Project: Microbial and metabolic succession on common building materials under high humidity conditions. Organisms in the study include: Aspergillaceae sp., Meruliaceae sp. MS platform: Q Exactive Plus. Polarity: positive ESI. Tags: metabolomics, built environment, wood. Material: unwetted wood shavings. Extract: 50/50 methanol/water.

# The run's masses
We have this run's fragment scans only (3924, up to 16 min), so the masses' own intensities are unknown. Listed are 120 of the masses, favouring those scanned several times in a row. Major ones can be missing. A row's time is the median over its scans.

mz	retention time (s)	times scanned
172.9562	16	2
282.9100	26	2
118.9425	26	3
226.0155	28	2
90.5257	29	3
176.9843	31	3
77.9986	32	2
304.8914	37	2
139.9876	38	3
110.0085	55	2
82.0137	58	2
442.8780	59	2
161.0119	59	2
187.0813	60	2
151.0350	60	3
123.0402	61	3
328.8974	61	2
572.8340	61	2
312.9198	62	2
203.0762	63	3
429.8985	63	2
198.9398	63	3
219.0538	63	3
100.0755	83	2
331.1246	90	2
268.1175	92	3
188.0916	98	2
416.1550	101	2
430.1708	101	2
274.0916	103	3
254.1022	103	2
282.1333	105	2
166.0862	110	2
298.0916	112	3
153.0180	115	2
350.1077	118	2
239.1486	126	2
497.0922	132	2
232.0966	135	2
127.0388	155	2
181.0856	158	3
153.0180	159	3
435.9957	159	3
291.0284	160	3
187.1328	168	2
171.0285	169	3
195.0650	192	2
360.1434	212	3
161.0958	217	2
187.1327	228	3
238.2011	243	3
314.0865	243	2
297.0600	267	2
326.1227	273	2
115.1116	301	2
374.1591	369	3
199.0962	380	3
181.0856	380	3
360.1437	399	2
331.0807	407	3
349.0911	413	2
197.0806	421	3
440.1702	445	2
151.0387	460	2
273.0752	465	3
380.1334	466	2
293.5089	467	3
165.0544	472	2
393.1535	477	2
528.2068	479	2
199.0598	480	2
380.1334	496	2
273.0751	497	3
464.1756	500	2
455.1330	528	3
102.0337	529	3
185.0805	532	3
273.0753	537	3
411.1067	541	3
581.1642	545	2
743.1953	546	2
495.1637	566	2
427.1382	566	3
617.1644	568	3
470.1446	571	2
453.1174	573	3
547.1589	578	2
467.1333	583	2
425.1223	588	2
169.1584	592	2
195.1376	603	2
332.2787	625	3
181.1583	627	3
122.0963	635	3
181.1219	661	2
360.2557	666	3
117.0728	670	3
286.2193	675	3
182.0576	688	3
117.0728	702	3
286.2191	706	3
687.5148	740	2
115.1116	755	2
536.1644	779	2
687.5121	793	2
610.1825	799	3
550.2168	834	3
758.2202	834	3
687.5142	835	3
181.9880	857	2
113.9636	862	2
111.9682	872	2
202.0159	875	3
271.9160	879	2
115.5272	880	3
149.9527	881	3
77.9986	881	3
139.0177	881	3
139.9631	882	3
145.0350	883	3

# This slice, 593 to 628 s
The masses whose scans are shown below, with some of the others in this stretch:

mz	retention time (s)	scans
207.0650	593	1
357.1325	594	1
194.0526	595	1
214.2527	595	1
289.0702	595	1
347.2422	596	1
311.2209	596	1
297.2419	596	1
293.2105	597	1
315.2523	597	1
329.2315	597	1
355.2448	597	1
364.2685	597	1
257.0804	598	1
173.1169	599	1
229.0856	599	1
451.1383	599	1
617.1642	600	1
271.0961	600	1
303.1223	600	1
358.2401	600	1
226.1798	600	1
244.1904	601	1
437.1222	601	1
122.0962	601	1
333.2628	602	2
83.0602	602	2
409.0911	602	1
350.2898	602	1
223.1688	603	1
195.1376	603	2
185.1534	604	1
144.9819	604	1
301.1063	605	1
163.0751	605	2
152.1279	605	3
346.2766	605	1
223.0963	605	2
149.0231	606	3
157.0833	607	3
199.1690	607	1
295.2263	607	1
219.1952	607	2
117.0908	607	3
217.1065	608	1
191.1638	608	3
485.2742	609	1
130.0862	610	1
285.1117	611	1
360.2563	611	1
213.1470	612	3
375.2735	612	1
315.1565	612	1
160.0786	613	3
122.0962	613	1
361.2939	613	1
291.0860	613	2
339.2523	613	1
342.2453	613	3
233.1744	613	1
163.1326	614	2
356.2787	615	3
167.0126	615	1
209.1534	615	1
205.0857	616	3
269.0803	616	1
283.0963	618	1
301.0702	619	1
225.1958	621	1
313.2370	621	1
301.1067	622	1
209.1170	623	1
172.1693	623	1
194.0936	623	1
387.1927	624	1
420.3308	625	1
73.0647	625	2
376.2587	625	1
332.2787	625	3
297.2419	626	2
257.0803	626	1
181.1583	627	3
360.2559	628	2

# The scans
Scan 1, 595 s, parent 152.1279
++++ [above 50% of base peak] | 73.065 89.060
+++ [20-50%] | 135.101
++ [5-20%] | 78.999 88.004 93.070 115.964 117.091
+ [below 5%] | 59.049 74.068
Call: Tentatively 2-(2-Ethoxyethoxy)ethanol, CCOCCOCCO (C6H14O3, [M+NH4]+). Class: Organooxygen compounds.
Candidates for C6H14O3 [M+NH4]+, with the chance of each: 2-(2-Ethoxyethoxy)ethanol, CCOCCOCCO 66%; not listed 34%
Peak formulas, by exact mass: m/z 135.101 C6H15O3+ (NH3 lost); m/z 117.091 C6H13O2+ (H2O + NH3 lost); m/z 89.060 C4H9O2+; m/z 73.065 C4H9O+; m/z 59.049 C3H7O+

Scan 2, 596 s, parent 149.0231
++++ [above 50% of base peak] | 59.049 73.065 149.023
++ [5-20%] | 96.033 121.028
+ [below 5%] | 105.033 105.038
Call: Composition C8H5O3+; not identified further. Possibly formed in the source. Much of the strong signal is not assigned to this ion.

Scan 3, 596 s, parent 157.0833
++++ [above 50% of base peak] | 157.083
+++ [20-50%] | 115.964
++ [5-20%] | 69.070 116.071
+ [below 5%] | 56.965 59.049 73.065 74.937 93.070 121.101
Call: Tentative composition C6H14NaO3+. This spectrum alone may not be enough to confirm it.

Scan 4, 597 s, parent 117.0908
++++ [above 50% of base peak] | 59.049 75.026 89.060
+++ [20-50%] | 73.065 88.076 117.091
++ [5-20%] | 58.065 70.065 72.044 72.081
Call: Possibly a dimer of the ion at 59.049. Mass differences fit C2H4 to 89.060. By mass alone: 89.060 C4H9O2+, 88.076 C4H10NO+, 73.065 C4H9O+, 72.081 C4H10N+, 72.044 C3H6NO+, 70.065 C4H8N+, 59.049 C3H7O+, 58.065 C3H8N+.

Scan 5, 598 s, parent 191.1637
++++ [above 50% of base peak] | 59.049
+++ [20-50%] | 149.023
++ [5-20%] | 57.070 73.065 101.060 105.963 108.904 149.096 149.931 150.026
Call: Likely formula C10H22O3 ([M+H]+, ion C10H23O3+). Class: Organooxygen compounds.
Candidates for C10H22O3 [M+H]+, with the chance of each: 1-(1-butoxypropan-2-yloxy)propan-2-ol, CCCCOCC(C)OCC(C)O 17%; 3-(3-butoxypropoxy)propan-1-ol, CCCCOCCCOCCCO (in silico) 3%; not listed 80%
Peak formulas, by exact mass: m/z 101.060 C5H9O2+; m/z 73.065 C4H9O+; m/z 59.049 C3H7O+; m/z 57.070 C4H9+

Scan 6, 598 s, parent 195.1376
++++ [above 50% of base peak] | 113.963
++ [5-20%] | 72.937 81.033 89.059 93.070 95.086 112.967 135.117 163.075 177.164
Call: Composition C12H19O2+; not identified further. Much of the strong signal is not assigned to this ion.

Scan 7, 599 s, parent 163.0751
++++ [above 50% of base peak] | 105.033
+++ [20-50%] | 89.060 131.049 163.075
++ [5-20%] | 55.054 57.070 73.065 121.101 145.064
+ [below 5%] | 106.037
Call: Composition C10H11O2+; not identified further.
Peak formulas, by exact mass: m/z 163.075 C10H11O2+ (precursor); m/z 145.064 C10H9O+ (H2O lost); m/z 131.049 C9H7O+ (CH4O lost); m/z 105.033 C7H5O+ (C3H6O lost); m/z 55.054 C4H7+

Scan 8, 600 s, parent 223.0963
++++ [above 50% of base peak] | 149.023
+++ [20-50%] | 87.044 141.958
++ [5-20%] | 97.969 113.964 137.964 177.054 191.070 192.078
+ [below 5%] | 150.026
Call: Tentatively Diethyl phthalate, CCOC(=O)c1ccccc1C(=O)OCC (C12H14O4, [M+H]+). Class: Benzene and substituted derivatives.
Candidates for C12H14O4 [M+H]+, with the chance of each: Diethyl phthalate, CCOC(=O)c1ccccc1C(=O)OCC 61%; not listed 39%
Peak formulas, by exact mass: m/z 191.070 C11H11O3+ (CH4O lost); m/z 177.054 C10H9O3+ (C2H6O lost); m/z 149.023 C8H5O3+ (C4H10O lost); m/z 87.044 C4H7O2+

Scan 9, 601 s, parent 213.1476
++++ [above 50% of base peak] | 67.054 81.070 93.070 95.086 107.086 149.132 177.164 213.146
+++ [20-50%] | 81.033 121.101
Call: Mass differences fit CH2O2 + H2O to 149.132. By mass alone: 149.132 C11H17+, 121.101 C9H13+, 107.086 C8H11+, 95.086 C7H11+, 93.070 C7H9+, 81.070 C6H9+, 81.033 C5H5O+, 67.054 C5H7+.

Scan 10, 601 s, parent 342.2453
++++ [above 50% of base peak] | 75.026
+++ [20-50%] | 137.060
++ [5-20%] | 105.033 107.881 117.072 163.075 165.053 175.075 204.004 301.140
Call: Tentative composition C19H36NO2S+. This ion alone may not settle the call.
Peak formulas, by exact mass: m/z 163.075 C10H11O2+; m/z 137.060 C8H9O2+; m/z 117.072 C6H13S+; m/z 105.033 C7H5O+; m/z 75.026 C3H7S+

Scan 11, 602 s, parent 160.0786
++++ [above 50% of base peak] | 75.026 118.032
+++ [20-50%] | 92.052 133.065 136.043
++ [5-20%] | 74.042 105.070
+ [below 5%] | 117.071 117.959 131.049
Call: Tentative composition C7H14NOS+.
Peak formulas, by exact mass: m/z 118.032 C4H8NOS+ (C3H6 lost); m/z 92.052 C3H10NS+ (C4H4O lost); m/z 75.026 C3H7S+ (C4H7NO lost)

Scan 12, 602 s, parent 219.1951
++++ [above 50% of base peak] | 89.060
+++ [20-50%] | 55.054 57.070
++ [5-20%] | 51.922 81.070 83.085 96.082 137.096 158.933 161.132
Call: Likely formula C12H26O3 ([M+H]+, ion C12H27O3+). Class: Organooxygen compounds.
Peak formulas, by exact mass: m/z 83.085 C6H11+; m/z 81.070 C6H9+; m/z 57.070 C4H9+; m/z 55.054 C4H7+

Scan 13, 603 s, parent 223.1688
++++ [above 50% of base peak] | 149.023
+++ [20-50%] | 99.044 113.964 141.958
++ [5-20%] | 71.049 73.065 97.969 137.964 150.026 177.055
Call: Tentative composition C14H23O2+. Much of the strong signal is not assigned to this ion.

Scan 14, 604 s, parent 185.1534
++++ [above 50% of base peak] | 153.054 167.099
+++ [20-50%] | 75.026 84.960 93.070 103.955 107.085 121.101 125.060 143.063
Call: Composition C11H21O2+; not identified further. A better scan would help confirm this. Much of the strong signal is not assigned to this ion.

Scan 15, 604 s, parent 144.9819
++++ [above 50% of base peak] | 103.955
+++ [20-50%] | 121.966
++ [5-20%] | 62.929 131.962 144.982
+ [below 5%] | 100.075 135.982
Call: Likely inorganic or metal-containing ion.

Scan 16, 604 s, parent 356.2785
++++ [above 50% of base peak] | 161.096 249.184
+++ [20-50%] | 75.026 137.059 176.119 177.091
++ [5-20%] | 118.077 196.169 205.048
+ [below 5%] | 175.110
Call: Tentatively 1,4-bis(2-tert-butylperoxypropan-2-yl)benzene, CC(C)(C)OOC(C)(C)c1ccc(C(C)(C)OOC(C)(C)C)cc1 (C20H34O4, [M+NH4]+).
Candidates for C20H34O4 [M+NH4]+, with the chance of each: 1,4-bis(2-tert-butylperoxypropan-2-yl)benzene, CC(C)(C)OOC(C)(C)c1ccc(C(C)(C)OOC(C)(C)C)cc1 54%; not listed 46%
Peak formulas, by exact mass: m/z 196.169 C12H22NO+; m/z 177.091 C11H13O2+; m/z 176.119 C12H16O+•; m/z 175.110 C12H15O+; m/z 161.096 C11H13O+; m/z 137.059 C8H9O2+; m/z 118.077 C9H10+•

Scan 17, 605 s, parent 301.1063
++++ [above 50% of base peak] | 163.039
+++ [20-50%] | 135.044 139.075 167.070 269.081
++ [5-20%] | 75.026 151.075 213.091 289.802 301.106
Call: Likely formula C17H16O5 ([M+H]+, ion C17H17O5+). Class: Isoflavonoids.
Candidates for C17H16O5 [M+H]+, with the chance of each: 3-(3,4-dimethoxyphenyl)-7-hydroxy-2,3-dihydrochromen-4-one, COc1ccc(C2COc3cc(O)ccc3C2=O)cc1OC 15%; COc1ccc(C2COc3cc(O)ccc3C2=O)c(OC)c1 5%; not listed 80%
Peak formulas, by exact mass: m/z 301.106 C17H17O5+ (precursor); m/z 269.081 C16H13O4+ (CH4O lost); m/z 213.091 C14H13O2+ (C3H4O3 lost); m/z 167.070 C9H11O3+; m/z 163.039 C9H7O3+; m/z 151.075 C9H11O2+; m/z 139.075 C8H11O2+; m/z 135.044 C8H7O2+

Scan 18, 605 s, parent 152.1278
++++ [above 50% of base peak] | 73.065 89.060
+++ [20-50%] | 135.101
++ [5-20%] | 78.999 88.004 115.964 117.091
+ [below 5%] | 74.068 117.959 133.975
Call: Tentatively 2-(2-Ethoxyethoxy)ethanol, CCOCCOCCO (C6H14O3, [M+NH4]+). Class: Organooxygen compounds.
Candidates for C6H14O3 [M+NH4]+, with the chance of each: 2-(2-Ethoxyethoxy)ethanol, CCOCCOCCO 67%; not listed 33%
Peak formulas, by exact mass: m/z 135.101 C6H15O3+ (NH3 lost); m/z 117.091 C6H13O2+ (H2O + NH3 lost); m/z 89.060 C4H9O2+; m/z 73.065 C4H9O+

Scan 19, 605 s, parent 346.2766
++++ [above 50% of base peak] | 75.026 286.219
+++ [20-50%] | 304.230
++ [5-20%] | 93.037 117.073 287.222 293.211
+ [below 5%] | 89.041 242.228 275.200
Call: Tentative composition C19H40NO2S+. This ion alone may not settle the call.
Peak formulas, by exact mass: m/z 304.230 C16H34NO2S+ (C3H6 lost); m/z 286.219 C16H32NOS+ (C3H8O lost); m/z 117.073 C6H13S+; m/z 93.037 C3H9OS+; m/z 89.041 C4H9S+; m/z 75.026 C3H7S+

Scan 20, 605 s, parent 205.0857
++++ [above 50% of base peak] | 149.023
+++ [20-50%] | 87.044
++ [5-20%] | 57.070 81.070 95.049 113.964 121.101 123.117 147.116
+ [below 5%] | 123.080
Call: Composition C12H13O3+; not identified further.
Peak formulas, by exact mass: m/z 149.023 C8H5O3+ (C4H8 lost); m/z 123.080 C8H11O+ (C4H2O2 lost); m/z 121.101 C9H13+ (C3O3 lost); m/z 95.049 C6H7O+; m/z 87.044 C4H7O2+; m/z 81.070 C6H9+; m/z 57.070 C4H9+

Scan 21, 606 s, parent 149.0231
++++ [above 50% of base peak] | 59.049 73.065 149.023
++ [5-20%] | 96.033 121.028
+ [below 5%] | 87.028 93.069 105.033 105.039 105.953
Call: Composition C8H5O3+; not identified further. Possibly formed in the source. Much of the strong signal is not assigned to this ion.

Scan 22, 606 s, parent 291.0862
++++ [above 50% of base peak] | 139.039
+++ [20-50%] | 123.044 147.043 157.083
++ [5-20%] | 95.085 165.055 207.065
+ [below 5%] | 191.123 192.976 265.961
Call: [M+H]+ of C15H14O6, probably epicatechin, Oc1cc(O)c2c(c1)OC(c1ccc(O)c(O)c1)C(O)C2. Class: Flavonoids.
Candidates for C15H14O6 [M+H]+, with the chance of each: epicatechin, Oc1cc(O)c2c(c1)OC(c1ccc(O)c(O)c1)C(O)C2 81%; not listed 19%
Peak formulas, by exact mass: m/z 207.065 C11H11O4+ (C4H4O2 lost); m/z 165.055 C9H9O3+; m/z 147.043 C9H7O2+; m/z 139.039 C7H7O3+; m/z 123.044 C7H7O2+; m/z 95.085 C7H11+

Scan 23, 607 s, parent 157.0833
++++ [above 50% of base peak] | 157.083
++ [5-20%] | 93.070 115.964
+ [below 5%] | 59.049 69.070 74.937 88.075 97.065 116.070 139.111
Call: Tentative composition C6H14NaO3+. This spectrum alone may not be enough to confirm it.

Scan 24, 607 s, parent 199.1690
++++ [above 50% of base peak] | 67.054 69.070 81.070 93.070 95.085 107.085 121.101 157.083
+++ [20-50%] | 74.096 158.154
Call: Likely formula C12H22O2 ([M+H]+, ion C12H23O2+).
Peak formulas, by exact mass: m/z 121.101 C9H13+; m/z 107.085 C8H11+; m/z 95.085 C7H11+; m/z 93.070 C7H9+; m/z 81.070 C6H9+; m/z 69.070 C5H9+; m/z 67.054 C5H7+

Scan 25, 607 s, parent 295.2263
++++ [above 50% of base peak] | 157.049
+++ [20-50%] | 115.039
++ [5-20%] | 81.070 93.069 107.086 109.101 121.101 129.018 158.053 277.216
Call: Tentative composition C18H31O3+. Much of the strong signal is not assigned to this ion.

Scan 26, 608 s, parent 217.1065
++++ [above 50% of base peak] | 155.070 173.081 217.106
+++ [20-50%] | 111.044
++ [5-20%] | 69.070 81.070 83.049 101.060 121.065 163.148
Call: Composition C10H17O5+; not identified further.
Peak formulas, by exact mass: m/z 217.106 C10H17O5+ (precursor); m/z 173.081 C8H13O4+ (C2H4O lost); m/z 155.070 C8H11O3+ (C2H6O2 lost); m/z 121.065 C8H9O+; m/z 111.044 C6H7O2+; m/z 101.060 C5H9O2+; m/z 83.049 C5H7O+; m/z 81.070 C6H9+; m/z 69.070 C5H9+

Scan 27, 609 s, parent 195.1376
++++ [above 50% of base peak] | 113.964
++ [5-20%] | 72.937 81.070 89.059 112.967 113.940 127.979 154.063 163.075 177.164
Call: Composition C12H19O2+; not identified further. A better scan would help confirm this. Much of the strong signal is not assigned to this ion.

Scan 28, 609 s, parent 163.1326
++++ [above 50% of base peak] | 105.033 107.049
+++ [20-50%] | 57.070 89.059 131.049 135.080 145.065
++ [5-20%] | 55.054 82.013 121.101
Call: Likely formula C8H18O3 ([M+H]+, ion C8H19O3+). Much of the strong signal is not assigned to this ion.

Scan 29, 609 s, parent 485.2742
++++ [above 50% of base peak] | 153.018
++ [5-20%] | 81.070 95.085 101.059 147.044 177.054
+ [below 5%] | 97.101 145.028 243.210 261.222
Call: Candidate ion formulas, none certain: C25H41O9+, score 0.81. If C25H41O9+: fragment formulas: 243.210 C18H27+, 177.054 C10H9O3+, 153.018 C7H5O4+, 147.044 C9H7O2+, 101.059 C5H9O2+, 95.085 C7H11+, 81.070 C6H9+.

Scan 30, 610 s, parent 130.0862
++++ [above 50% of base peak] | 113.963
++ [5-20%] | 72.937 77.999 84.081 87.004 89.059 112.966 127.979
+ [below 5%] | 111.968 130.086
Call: Composition C6H12NO2+; not identified further. Much of the strong signal is not assigned to this ion.

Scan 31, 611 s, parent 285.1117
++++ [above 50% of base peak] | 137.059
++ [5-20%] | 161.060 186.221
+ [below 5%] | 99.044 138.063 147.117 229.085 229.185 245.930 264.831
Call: [M+H]+ of C17H16O4; a weak lead is 3,9-Dimethoxypterocarpan, COc1ccc2c(c1)OC1c3ccc(OC)cc3OCC21 or something close to it. Class: Isoflavonoids.
Peak formulas, by exact mass: m/z 161.060 C10H9O2+; m/z 137.059 C8H9O2+

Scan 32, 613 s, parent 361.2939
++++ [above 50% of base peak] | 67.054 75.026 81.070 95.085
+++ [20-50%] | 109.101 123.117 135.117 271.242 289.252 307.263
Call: Likely formula C20H40O5 ([M+H]+, ion C20H41O5+).
Peak formulas, by exact mass: m/z 307.263 C20H35O2+ (3 H2O lost); m/z 289.252 C20H33O+; m/z 271.242 C20H31+; m/z 135.117 C10H15+; m/z 123.117 C9H15+; m/z 109.101 C8H13+; m/z 95.085 C7H11+; m/z 81.070 C6H9+; m/z 67.054 C5H7+

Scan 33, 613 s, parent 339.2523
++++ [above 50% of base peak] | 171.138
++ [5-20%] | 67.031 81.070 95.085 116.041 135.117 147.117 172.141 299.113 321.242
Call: Composition C20H35O4+; not identified further.
Peak formulas, by exact mass: m/z 321.242 C20H33O3+ (H2O lost); m/z 171.138 C10H19O2+; m/z 147.117 C11H15+; m/z 135.117 C10H15+; m/z 95.085 C7H11+; m/z 81.070 C6H9+

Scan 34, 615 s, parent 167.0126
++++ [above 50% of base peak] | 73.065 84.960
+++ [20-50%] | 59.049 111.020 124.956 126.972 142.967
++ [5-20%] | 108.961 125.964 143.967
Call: By mass alone: 59.049 C3H7O+.

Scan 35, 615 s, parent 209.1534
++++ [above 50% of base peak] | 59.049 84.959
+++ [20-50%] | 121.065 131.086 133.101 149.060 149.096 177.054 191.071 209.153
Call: Composition C13H21O2+; not identified further.
Candidates for C13H20O2 [M+H]+, with the chance of each: CC(=O)C=CC12OC1(C)CCCC2(C)C 22%; hydroxy-beta-ionone, CC(=O)C=CC1=C(C)CC(O)CC1(C)C 8%; not listed 70%
Peak formulas, by exact mass: m/z 209.153 C13H21O2+ (precursor); m/z 149.096 C10H13O+ (C3H8O lost); m/z 133.101 C10H13+ (C3H8O2 lost); m/z 131.086 C10H11+; m/z 121.065 C8H9O+ (C5H12O lost); m/z 59.049 C3H7O+

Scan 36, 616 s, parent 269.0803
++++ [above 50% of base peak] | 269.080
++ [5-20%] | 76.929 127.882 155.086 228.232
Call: Likely formula C16H12O4 ([M+H]+, ion C16H13O4+).

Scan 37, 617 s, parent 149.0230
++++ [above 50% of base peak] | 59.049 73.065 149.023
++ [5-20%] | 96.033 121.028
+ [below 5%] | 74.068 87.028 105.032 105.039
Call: Composition C8H5O3+; not identified further. Possibly formed in the source. Much of the strong signal is not assigned to this ion.

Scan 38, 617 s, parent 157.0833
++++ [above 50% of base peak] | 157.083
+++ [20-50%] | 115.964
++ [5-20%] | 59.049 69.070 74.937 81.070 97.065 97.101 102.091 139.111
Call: Tentative composition C6H14NaO3+.

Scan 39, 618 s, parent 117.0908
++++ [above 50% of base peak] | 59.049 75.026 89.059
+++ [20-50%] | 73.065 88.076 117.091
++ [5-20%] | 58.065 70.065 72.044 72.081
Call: Tentative composition C6H13O2+. Possibly formed in the source.
Peak formulas, by exact mass: m/z 117.091 C6H13O2+ (precursor); m/z 89.059 C4H9O2+ (C2H4 lost); m/z 73.065 C4H9O+ (C2H4O lost); m/z 59.049 C3H7O+ (C3H6O lost)

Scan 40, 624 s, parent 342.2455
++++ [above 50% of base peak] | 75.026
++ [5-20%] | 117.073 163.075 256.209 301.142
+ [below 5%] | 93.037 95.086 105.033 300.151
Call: Tentative composition C19H36NO2S+. A better scan would help confirm this.
Peak formulas, by exact mass: m/z 256.209 C15H30NS+ (C4H6O2 lost); m/z 163.075 C10H11O2+; m/z 117.073 C6H13S+; m/z 105.033 C7H5O+; m/z 75.026 C3H7S+

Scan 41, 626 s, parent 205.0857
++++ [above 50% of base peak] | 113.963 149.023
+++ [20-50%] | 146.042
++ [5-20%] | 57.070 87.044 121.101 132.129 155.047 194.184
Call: Tentatively Monobutyl phthalate, CCCCOC(=O)c1ccccc1C(=O)O (C12H14O4, [M+H-H2O]+). Class: Benzene and substituted derivatives. A better scan would help confirm this.
Candidates for C12H14O4 [M+H-H2O]+, with the chance of each: Monobutyl phthalate, CCCCOC(=O)c1ccccc1C(=O)O 52%; not listed 48%
Peak formulas, by exact mass: m/z 149.023 C8H5O3+ (C4H8 lost); m/z 121.101 C9H13+ (C3O3 lost); m/z 87.044 C4H7O2+; m/z 57.070 C4H9+

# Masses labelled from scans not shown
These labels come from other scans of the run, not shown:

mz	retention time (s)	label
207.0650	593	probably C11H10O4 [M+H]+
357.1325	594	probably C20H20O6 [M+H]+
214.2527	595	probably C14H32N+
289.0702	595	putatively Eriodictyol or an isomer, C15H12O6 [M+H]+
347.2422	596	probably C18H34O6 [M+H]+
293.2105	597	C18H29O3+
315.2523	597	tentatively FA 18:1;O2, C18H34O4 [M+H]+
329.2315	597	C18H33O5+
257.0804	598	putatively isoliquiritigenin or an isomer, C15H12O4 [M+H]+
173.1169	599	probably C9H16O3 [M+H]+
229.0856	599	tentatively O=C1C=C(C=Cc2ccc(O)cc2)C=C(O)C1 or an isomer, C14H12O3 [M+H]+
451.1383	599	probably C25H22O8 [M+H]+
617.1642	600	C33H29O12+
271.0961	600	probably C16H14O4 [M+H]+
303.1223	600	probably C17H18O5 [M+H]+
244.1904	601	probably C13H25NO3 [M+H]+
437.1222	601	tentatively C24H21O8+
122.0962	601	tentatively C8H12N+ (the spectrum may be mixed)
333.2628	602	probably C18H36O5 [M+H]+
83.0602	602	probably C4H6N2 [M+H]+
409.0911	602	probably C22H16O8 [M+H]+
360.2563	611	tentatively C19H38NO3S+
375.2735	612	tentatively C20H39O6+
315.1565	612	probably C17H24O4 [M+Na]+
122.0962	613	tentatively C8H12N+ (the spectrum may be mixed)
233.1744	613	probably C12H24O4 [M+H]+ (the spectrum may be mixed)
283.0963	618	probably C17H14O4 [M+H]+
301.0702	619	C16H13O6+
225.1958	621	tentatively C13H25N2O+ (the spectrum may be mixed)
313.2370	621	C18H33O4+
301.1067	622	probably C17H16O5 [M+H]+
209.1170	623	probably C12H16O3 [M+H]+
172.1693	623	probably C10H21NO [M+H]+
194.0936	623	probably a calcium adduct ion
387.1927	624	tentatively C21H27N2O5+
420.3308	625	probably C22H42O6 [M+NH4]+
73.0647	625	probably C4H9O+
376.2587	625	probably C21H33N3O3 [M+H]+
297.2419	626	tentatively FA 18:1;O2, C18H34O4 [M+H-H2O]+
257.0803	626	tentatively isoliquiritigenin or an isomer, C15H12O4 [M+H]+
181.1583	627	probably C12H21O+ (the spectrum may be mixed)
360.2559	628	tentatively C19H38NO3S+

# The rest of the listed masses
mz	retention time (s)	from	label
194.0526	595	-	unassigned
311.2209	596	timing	probably [M+H-2H2O]+ of the molecule that gives 347.2422 (C18H34O6)
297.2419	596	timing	probably [M+H-H2O]+ of the molecule that gives 315.2523 (tentatively FA 18:1;O2)
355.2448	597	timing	probably [M+Na]+ of the molecule that gives 333.2628 (C18H36O5)
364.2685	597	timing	probably [M+NH4]+ of the molecule that gives 347.2422 (C18H34O6)
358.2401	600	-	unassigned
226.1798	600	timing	probably [M+H-H2O]+ of the molecule that gives 244.1904 (C13H25NO3)
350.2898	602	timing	probably [M+NH4]+ of the molecule that gives 333.2628 (C18H36O5)
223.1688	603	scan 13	tentatively C14H23O2+ (the spectrum may be mixed)
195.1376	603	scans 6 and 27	probably C12H19O2+ (the spectrum may be mixed)
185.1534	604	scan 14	probably C11H21O2+ (the spectrum may be mixed)
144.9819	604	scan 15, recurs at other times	probably an inorganic or metal-containing ion (perhaps background, or a peak's tail)
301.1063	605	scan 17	probably C17H16O5 [M+H]+
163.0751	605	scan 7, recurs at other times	C10H11O2+ (perhaps background, or a peak's tail)
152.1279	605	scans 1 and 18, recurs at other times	tentatively 2-(2-Ethoxyethoxy)ethanol, C6H14O3 [M+NH4]+, usually a lab contaminant (perhaps background, or a peak's tail)
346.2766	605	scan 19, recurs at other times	tentatively C19H40NO2S+ (perhaps background, or a peak's tail)
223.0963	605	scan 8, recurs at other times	tentatively Diethyl phthalate, C12H14O4 [M+H]+, usually a lab contaminant (perhaps background, or a peak's tail)
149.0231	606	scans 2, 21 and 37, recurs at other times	probably C8H5O3+ (the spectrum may be mixed) (perhaps background, or a peak's tail)
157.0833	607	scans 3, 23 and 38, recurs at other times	tentatively C6H14NaO3+ (perhaps background, or a peak's tail)
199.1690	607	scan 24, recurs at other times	probably C12H22O2 [M+H]+ (perhaps background, or a peak's tail)
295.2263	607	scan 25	tentatively C18H31O3+ (the spectrum may be mixed)
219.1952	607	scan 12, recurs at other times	probably C12H26O3 [M+H]+ (perhaps background, or a peak's tail)
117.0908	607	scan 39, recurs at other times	tentatively C6H13O2+ (perhaps background, or a peak's tail)
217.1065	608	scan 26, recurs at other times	C10H17O5+ (perhaps background, or a peak's tail)
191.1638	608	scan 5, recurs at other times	probably C10H22O3 [M+H]+ (perhaps background, or a peak's tail)
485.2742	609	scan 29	unassigned
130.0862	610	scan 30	probably C6H12NO2+ (the spectrum may be mixed)
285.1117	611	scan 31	tentatively 3,9-Dimethoxypterocarpan or an isomer, C17H16O4 [M+H]+
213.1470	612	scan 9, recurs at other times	unassigned (perhaps background, or a peak's tail)
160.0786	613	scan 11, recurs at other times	tentatively C7H14NOS+ (perhaps background, or a peak's tail)
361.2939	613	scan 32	probably C20H40O5 [M+H]+
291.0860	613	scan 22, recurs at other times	likely epicatechin, C15H14O6 [M+H]+ (perhaps background, or a peak's tail)
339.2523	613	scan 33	C20H35O4+
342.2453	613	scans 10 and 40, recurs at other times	tentatively C19H36NO2S+ (perhaps background, or a peak's tail)
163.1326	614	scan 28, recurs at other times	probably C8H18O3 [M+H]+ (the spectrum may be mixed) (perhaps background, or a peak's tail)
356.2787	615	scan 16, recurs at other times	tentatively 1,4-bis(2-tert-butylperoxypropan-2-yl)benzene, C20H34O4 [M+NH4]+, usually a lab contaminant (perhaps background, or a peak's tail)
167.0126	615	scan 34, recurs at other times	unassigned (perhaps background, or a peak's tail)
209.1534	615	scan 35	C13H21O2+
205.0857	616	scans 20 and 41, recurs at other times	tentatively Monobutyl phthalate, C12H14O4 [M+H-H2O]+, usually a lab contaminant (perhaps background, or a peak's tail)
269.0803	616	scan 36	probably C16H12O4 [M+H]+
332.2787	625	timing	probably [M+NH4]+ of the molecule that gives 297.2419 (tentatively FA 18:1;O2)

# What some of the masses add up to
- At 596 s, 3 masses probably come from one molecule, C18H34O6: 347.2422 [M+H]+, 364.2685 [M+NH4]+ and 311.2209 [M+H-2H2O]+.
- At 597 s, 2 masses probably come from one molecule, tentatively FA 18:1;O2 (C18H34O4): 315.2523 [M+H]+ and 297.2419 [M+H-H2O]+.
- At 601 s, 2 masses probably come from one molecule, C13H25NO3: 244.1904 [M+H]+ and 226.1798 [M+H-H2O]+.
- At 602 s, 3 masses probably come from one molecule, C18H36O5: 333.2628 [M+H]+, 355.2448 [M+Na]+ and 350.2898 [M+NH4]+.
- At 626 s, 2 masses probably come from one molecule, tentatively FA 18:1;O2 (C18H34O4): 297.2419 [M+H-H2O]+ and 332.2787 [M+NH4]+.